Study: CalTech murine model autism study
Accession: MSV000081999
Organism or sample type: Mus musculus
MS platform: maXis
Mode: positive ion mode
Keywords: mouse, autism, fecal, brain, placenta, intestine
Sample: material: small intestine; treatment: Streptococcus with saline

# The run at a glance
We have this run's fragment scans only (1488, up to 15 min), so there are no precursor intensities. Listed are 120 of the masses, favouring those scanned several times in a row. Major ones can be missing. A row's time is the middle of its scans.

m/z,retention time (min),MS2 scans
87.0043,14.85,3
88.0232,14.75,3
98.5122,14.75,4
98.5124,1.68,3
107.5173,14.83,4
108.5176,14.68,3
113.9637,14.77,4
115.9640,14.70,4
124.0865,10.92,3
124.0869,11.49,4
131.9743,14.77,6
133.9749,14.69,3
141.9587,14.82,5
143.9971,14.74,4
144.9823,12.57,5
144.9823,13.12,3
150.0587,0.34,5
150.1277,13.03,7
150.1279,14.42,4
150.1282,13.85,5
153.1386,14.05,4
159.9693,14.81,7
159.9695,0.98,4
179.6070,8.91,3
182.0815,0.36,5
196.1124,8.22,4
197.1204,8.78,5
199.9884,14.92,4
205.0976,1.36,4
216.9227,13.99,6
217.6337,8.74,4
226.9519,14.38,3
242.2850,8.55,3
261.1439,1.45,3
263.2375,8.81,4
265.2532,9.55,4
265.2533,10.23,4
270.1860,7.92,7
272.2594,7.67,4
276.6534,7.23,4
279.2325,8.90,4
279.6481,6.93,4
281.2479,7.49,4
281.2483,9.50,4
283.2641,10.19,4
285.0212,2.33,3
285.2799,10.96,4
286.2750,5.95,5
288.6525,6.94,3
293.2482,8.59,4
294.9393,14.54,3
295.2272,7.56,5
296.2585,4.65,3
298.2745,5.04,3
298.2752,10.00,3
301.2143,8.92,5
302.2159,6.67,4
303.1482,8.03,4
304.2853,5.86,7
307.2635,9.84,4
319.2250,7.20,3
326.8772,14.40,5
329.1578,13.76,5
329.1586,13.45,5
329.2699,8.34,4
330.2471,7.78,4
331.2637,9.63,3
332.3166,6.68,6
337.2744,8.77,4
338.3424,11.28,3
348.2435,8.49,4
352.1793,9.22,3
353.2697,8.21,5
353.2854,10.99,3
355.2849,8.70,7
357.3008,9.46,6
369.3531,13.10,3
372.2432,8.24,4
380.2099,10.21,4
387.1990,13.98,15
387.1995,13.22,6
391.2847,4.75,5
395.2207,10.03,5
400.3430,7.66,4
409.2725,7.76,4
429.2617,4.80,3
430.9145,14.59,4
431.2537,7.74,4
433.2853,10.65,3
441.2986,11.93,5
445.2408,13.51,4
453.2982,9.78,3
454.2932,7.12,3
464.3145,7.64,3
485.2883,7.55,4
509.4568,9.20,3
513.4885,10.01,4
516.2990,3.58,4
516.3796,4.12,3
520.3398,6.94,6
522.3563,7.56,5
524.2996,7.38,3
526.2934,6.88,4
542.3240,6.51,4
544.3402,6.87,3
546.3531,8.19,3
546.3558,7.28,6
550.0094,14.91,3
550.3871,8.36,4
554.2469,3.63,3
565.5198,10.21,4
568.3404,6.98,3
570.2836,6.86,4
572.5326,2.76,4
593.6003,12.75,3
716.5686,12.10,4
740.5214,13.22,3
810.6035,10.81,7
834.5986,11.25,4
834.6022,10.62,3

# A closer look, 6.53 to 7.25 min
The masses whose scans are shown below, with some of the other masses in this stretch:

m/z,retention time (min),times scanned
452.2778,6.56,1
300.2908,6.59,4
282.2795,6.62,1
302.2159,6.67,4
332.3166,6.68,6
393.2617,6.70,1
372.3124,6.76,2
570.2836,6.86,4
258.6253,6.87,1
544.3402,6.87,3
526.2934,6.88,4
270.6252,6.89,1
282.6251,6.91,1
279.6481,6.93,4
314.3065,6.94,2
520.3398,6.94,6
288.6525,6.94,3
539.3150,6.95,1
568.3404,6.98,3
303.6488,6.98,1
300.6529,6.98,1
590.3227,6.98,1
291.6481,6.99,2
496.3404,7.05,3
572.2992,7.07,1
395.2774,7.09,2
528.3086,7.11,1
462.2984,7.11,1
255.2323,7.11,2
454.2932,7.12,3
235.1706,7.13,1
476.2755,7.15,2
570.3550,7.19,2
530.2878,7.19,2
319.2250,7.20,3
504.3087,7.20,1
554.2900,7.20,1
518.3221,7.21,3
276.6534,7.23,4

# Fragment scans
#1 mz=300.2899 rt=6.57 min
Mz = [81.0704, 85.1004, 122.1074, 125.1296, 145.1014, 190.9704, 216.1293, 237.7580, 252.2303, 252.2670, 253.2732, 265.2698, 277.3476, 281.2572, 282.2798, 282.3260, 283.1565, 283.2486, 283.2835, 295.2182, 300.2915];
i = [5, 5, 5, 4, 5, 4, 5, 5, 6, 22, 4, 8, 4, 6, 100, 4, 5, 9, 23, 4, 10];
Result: C18H38NO2+; most likely C18H37NO2 as [M+H]+. No structure assigned.
Peaks:
81.0704: C6H9+
85.1004: C6H13+
282.2798: C18H36NO+ (H2O lost)
300.2915: C18H38NO2+ (precursor)

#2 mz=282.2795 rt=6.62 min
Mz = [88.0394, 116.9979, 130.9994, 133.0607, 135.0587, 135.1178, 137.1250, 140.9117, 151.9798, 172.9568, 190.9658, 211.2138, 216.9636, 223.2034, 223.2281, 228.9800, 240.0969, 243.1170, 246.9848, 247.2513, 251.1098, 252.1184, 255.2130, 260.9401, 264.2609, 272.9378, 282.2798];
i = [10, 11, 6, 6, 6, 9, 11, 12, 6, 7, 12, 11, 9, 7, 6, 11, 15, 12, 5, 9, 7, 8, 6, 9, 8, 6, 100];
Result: Ion formula probably C18H36NO+.

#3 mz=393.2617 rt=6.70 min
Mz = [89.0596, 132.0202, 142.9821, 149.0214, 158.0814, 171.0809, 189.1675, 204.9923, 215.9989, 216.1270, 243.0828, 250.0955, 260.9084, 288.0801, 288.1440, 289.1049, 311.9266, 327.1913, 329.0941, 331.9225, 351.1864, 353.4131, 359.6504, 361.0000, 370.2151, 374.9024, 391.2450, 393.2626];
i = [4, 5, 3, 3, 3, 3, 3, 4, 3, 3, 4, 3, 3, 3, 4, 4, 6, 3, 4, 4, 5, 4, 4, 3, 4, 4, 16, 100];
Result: By mass alone: 158.0814 C7H12NO3+, 89.0596 C4H9O2+.

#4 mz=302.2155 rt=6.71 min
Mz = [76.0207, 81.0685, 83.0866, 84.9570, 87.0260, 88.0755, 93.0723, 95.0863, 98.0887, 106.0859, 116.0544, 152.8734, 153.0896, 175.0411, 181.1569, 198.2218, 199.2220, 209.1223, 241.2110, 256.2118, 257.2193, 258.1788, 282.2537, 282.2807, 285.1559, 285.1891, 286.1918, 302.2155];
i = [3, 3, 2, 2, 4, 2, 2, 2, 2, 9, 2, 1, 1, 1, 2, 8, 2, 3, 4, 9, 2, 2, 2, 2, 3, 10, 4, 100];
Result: Ion formula probably C16H32NO2S+. This scan alone may not settle the call.

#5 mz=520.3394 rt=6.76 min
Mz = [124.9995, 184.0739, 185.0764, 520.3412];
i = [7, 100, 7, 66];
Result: Likely the lipid LPC 18:2 (C26H50NO7P, [M+H]+).
Peaks:
124.9995: C2H6O4P+
184.0739: C5H15NO4P+
520.3412: C26H51NO7P+ (precursor)

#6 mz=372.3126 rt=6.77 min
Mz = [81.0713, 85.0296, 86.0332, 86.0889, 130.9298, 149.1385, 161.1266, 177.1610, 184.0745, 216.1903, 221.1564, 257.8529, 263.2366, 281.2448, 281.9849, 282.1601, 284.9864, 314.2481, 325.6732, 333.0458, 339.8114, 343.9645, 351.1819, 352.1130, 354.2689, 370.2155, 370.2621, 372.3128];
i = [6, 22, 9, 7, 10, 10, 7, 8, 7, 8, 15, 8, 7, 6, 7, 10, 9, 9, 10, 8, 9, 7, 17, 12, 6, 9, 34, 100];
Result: The ion is C21H42NO4+. This scan alone may not settle the call.

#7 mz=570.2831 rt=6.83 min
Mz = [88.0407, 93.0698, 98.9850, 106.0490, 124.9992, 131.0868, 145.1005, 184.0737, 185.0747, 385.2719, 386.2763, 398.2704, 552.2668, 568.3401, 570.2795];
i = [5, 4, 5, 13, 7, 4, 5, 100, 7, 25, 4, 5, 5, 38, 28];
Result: C28H45NO9P+; most likely C28H44NO9P as [M+H]+. No structure assigned. Likely class: Glycerophospholipids.
Peaks:
93.0698: C7H9+
98.9850: H4O4P+
106.0490: C3H8NO3+
124.9992: C2H6O4P+
145.1005: C11H13+
184.0737: C5H15NO4P+
398.2704: C25H36NO3+
570.2795: C28H45NO9P+ (precursor)

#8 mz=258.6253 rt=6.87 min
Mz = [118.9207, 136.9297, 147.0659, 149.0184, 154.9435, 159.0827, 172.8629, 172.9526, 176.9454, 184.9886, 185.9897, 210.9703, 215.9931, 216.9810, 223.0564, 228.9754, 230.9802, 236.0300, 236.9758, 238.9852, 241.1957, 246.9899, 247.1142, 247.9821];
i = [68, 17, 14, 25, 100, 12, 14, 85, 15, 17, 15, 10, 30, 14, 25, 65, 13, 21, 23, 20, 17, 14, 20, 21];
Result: Likely inorganic or metal-containing ion.

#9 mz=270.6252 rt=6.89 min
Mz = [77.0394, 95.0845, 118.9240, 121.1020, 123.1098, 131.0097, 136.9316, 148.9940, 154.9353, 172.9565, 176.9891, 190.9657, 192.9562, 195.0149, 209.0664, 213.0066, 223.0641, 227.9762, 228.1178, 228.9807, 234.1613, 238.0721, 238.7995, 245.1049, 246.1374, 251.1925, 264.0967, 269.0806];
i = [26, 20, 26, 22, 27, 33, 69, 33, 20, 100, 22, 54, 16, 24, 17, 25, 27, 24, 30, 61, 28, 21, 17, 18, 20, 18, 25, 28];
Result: Likely inorganic or metal-containing ion. This scan alone may not settle the call.

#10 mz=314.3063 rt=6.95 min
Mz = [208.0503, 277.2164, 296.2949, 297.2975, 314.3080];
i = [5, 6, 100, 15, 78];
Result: Neutral losses: H2O to 296.2949. Ranked ion formulas (unconfirmed): C19H40NO2+ 0.40.

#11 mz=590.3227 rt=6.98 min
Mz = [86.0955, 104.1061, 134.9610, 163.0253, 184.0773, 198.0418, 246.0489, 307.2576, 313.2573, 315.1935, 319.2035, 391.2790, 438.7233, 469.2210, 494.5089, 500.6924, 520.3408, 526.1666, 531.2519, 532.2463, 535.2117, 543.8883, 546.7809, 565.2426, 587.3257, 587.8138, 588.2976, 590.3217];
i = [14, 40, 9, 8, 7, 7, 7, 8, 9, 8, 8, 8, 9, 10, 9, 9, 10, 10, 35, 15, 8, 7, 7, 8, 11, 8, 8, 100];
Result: Tentatively the lipid LPC 22:6 (C30H50NO7P, [M+Na]+).

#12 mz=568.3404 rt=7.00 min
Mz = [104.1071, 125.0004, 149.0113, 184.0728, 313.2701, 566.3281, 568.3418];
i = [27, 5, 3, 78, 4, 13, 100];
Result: Elutes with scan 11, and the two masses fit one molecule, C30H50NO7P, as [M+Na]+ there and [M+H]+ here. Fragments are those of a lysophosphatidylcholine. Mass fits LPC 22:6, C30H50NO7P, as [M+H]+.
Peaks:
104.1071: C5H14NO+
125.0004: C2H6O4P+
184.0728: C5H15NO4P+
568.3418: C30H51NO7P+ (precursor)

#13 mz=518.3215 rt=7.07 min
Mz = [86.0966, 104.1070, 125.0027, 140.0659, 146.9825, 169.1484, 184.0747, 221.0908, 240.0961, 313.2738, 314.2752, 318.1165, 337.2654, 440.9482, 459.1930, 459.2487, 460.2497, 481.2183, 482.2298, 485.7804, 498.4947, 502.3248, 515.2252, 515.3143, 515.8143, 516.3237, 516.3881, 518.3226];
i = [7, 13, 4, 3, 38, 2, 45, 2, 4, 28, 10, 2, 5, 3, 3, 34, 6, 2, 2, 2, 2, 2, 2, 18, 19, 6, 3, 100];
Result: The ion is C24H50NNaO7P+. Likely class: Glycerophospholipids. This scan alone may not settle the call.
Peaks:
86.0966: C5H12N+
104.1070: C5H14NO+
146.9825: C2H5NaO4P+
221.0908: C7H19NaO4P+
313.2738: C19H37O3+
459.2487: C21H41NaO7P+ (C3H9N lost)
518.3226: C24H50NNaO7P+ (precursor)

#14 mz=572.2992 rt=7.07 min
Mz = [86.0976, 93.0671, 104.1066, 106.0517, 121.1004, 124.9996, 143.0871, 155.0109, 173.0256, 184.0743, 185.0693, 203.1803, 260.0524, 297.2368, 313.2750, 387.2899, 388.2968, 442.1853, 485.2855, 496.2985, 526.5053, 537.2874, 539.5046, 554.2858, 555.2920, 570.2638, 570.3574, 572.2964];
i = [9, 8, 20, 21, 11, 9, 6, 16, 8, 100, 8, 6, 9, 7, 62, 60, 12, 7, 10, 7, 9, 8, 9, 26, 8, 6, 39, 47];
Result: Likely the lipid LPS 22:5 (C28H46NO9P, [M+H]+).
Peaks:
104.1066: C5H14NO+
121.1004: C9H13+
124.9996: C2H6O4P+
155.0109: C3H8O5P+
184.0743: C5H15NO4P+
203.1803: C15H23+
260.0524: C6H15NO8P+
313.2750: C19H37O3+
387.2899: C25H39O3+
388.2968: C21H43NO3P+
554.2858: C28H45NO8P+ (H2O lost)
572.2964: C28H47NO9P+ (precursor)

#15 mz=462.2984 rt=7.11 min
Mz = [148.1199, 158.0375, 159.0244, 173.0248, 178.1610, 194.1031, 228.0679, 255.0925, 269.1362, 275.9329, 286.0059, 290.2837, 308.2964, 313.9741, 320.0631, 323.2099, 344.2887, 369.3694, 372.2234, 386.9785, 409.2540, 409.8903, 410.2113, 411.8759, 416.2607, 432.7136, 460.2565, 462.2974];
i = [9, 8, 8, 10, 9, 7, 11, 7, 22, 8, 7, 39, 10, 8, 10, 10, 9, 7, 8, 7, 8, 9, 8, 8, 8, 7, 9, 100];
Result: Ion formula probably C23H45NO6P+. This scan alone may not settle the call.

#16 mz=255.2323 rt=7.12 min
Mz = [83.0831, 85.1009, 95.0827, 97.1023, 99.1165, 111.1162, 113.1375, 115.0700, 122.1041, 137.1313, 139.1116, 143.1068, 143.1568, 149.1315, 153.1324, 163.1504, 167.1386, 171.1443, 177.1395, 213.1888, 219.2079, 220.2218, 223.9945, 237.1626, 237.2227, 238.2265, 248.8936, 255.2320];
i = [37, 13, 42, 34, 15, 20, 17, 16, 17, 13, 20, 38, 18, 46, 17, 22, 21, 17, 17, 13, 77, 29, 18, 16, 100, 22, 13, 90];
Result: The ion is C16H31O2+.

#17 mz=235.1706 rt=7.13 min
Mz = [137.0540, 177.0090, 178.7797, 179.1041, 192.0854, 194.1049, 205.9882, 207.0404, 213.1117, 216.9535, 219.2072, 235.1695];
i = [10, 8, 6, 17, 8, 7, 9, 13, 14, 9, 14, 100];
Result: Ion formula probably C15H23O2+. This scan alone may not settle the call.

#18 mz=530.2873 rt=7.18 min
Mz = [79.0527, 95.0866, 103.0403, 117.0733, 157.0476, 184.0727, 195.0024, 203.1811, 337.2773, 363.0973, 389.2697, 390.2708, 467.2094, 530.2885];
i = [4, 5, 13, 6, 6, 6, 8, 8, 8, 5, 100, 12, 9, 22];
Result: Ion formula probably C26H45NO8P+. Likely class: Glycerophospholipids.
Peaks:
184.0727: C5H15NO4P+
389.2697: C24H37O4+
530.2885: C26H45NO8P+ (precursor)

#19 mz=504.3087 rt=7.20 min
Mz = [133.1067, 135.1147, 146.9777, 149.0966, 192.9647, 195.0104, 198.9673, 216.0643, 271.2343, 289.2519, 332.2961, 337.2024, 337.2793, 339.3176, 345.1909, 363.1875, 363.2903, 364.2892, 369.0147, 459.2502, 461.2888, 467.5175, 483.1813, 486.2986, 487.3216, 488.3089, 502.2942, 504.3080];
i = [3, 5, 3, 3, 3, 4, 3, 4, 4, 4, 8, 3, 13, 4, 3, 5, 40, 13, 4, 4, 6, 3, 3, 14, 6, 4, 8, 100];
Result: Likely the lipid LPE 20:3 (C25H46NO7P, [M+H]+).
Peaks:
149.0966: C10H13O+
289.2519: C20H33O+
332.2961: C22H38NO+
363.2903: C23H39O3+
459.2502: C23H40O7P+ (C2H7N lost)
486.2986: C25H45NO6P+ (H2O lost)
504.3080: C25H47NO7P+ (precursor)

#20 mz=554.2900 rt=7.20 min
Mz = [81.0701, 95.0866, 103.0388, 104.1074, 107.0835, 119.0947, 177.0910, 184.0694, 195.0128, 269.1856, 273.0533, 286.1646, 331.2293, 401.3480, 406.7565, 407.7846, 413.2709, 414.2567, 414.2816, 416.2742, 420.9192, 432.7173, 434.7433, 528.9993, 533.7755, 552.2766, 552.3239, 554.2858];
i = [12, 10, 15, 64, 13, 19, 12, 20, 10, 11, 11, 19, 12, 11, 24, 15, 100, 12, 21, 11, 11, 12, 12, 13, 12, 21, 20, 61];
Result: Neutral losses: C2H8NO4P to 413.2709. By mass alone: 104.1074 C5H14NO+, 103.0388 C4H7O3+, 81.0701 C6H9+. Ranked ion formulas (unconfirmed): C27H44N3O7S+ 0.12.

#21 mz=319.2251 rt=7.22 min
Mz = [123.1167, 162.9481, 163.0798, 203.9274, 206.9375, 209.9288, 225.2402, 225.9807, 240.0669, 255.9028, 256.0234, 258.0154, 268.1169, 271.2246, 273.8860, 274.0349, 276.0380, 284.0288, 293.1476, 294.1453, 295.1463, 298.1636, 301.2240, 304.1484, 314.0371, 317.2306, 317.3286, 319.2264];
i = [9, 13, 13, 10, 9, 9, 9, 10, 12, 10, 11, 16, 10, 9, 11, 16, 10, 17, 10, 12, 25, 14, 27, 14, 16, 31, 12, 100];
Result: Ion formula probably C18H32NaO3+. This ion alone may not settle the call. Much of the strong signal is not assigned to this ion.

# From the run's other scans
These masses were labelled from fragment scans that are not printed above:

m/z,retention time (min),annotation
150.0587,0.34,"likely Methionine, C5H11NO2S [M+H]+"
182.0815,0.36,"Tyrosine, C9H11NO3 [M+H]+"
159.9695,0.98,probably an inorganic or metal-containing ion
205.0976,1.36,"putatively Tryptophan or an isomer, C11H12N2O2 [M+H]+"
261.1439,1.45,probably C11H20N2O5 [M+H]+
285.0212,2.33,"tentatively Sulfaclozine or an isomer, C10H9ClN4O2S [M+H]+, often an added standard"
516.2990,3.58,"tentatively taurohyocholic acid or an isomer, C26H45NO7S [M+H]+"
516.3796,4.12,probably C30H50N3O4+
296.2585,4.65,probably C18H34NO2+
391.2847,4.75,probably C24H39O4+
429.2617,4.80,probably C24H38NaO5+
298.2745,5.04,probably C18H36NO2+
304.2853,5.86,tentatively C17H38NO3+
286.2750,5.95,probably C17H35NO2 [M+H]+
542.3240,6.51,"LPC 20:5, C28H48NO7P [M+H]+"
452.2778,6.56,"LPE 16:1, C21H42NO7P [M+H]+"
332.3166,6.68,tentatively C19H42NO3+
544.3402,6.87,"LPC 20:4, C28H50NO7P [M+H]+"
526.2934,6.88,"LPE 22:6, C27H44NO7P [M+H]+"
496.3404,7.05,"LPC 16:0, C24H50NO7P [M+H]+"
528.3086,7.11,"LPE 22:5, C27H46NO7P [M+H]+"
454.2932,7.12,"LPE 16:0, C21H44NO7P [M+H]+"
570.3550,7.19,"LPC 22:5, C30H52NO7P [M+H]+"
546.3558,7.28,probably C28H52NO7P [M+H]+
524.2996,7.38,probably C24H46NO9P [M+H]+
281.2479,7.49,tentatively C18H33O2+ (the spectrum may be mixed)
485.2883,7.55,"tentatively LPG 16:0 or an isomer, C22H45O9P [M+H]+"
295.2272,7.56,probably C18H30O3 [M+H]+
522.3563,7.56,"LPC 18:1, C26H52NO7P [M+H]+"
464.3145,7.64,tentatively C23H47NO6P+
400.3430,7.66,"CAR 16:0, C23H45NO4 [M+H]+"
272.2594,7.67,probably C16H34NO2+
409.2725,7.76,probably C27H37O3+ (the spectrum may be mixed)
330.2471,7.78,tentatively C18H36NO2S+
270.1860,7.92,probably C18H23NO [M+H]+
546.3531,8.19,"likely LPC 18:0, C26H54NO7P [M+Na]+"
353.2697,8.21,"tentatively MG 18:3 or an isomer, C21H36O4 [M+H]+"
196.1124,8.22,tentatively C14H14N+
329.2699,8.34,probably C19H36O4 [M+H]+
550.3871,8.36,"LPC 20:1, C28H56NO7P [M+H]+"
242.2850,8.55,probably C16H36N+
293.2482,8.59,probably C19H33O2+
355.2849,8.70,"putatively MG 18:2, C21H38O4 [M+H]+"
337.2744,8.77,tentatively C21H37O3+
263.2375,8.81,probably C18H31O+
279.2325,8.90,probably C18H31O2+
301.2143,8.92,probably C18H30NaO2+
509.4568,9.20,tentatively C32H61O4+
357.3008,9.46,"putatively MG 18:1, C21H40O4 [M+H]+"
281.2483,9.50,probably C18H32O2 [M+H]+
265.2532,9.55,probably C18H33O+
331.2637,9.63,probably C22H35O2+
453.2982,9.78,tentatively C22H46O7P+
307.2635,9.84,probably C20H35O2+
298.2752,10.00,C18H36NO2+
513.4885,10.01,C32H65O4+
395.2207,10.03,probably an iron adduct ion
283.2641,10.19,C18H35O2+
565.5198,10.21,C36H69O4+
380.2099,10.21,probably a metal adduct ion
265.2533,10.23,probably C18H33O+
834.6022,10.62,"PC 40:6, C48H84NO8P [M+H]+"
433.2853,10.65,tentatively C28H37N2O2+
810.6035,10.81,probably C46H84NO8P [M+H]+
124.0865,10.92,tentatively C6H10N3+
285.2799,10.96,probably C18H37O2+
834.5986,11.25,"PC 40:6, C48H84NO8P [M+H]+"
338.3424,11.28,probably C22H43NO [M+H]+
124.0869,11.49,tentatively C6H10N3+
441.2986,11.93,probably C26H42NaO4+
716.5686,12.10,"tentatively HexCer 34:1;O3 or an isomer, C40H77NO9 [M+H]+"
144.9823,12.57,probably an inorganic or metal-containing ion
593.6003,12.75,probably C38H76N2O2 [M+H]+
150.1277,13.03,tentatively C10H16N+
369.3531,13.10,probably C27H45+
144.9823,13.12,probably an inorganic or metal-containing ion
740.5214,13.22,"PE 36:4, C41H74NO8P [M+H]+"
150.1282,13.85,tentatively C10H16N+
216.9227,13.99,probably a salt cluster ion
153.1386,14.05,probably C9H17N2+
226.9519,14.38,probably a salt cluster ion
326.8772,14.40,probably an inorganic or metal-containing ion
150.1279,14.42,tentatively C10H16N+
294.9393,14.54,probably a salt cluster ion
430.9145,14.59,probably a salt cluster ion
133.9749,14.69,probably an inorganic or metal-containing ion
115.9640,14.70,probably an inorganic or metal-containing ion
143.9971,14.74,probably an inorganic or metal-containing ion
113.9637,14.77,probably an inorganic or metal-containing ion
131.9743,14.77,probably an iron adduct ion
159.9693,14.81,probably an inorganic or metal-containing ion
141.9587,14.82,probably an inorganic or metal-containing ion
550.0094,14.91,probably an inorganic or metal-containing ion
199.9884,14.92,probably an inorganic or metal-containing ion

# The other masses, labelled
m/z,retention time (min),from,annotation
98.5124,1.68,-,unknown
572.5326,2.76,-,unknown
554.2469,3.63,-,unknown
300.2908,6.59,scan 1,probably C18H37NO2 [M+H]+
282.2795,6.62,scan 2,tentatively C18H36NO+
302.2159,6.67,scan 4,tentatively C16H32NO2S+
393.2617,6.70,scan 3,unknown
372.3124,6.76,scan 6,probably C21H42NO4+
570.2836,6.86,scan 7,probably C28H44NO9P [M+H]+
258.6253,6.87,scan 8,probably an inorganic or metal-containing ion
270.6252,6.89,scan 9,probably an inorganic or metal-containing ion
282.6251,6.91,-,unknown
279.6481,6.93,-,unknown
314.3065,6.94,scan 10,unknown
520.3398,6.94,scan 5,"likely LPC 18:2, C26H50NO7P [M+H]+"
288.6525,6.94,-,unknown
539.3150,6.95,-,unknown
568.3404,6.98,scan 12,"LPC 22:6, C30H50NO7P [M+H]+"
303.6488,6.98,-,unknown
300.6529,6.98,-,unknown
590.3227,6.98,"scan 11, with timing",probably [M+Na]+ of the molecule that gives 568.3404 (LPC 22:6)
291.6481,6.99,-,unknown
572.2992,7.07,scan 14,"likely LPS 22:5, C28H46NO9P [M+H]+"
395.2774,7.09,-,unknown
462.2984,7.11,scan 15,tentatively C23H45NO6P+
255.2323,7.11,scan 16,probably C16H31O2+
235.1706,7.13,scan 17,tentatively C15H23O2+
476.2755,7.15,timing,probably [M+Na]+ of the molecule that gives 454.2932 (LPE 16:0)
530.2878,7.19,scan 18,tentatively C26H45NO8P+
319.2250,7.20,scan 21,tentatively C18H32NaO3+ (the spectrum may be mixed)
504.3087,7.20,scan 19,"likely LPE 20:3, C25H46NO7P [M+H]+"
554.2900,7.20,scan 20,unknown
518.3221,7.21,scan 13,probably C24H50NNaO7P+
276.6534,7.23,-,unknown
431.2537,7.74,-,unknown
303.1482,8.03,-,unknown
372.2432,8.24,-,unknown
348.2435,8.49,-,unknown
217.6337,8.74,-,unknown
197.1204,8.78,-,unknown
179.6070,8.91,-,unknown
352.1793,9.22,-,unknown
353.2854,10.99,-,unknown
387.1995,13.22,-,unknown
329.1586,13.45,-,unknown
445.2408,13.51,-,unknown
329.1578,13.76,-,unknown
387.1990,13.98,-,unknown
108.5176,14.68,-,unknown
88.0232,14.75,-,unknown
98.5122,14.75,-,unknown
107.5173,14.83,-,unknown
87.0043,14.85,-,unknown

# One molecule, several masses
- At 6.98 min, 2 masses probably come from one molecule, LPC 22:6 (C30H50NO7P): 568.3404 [M+H]+ and 590.3227 [M+Na]+.
- At 7.12 min, 2 masses probably come from one molecule, LPE 16:0 (C21H44NO7P): 454.2932 [M+H]+ and 476.2755 [M+Na]+.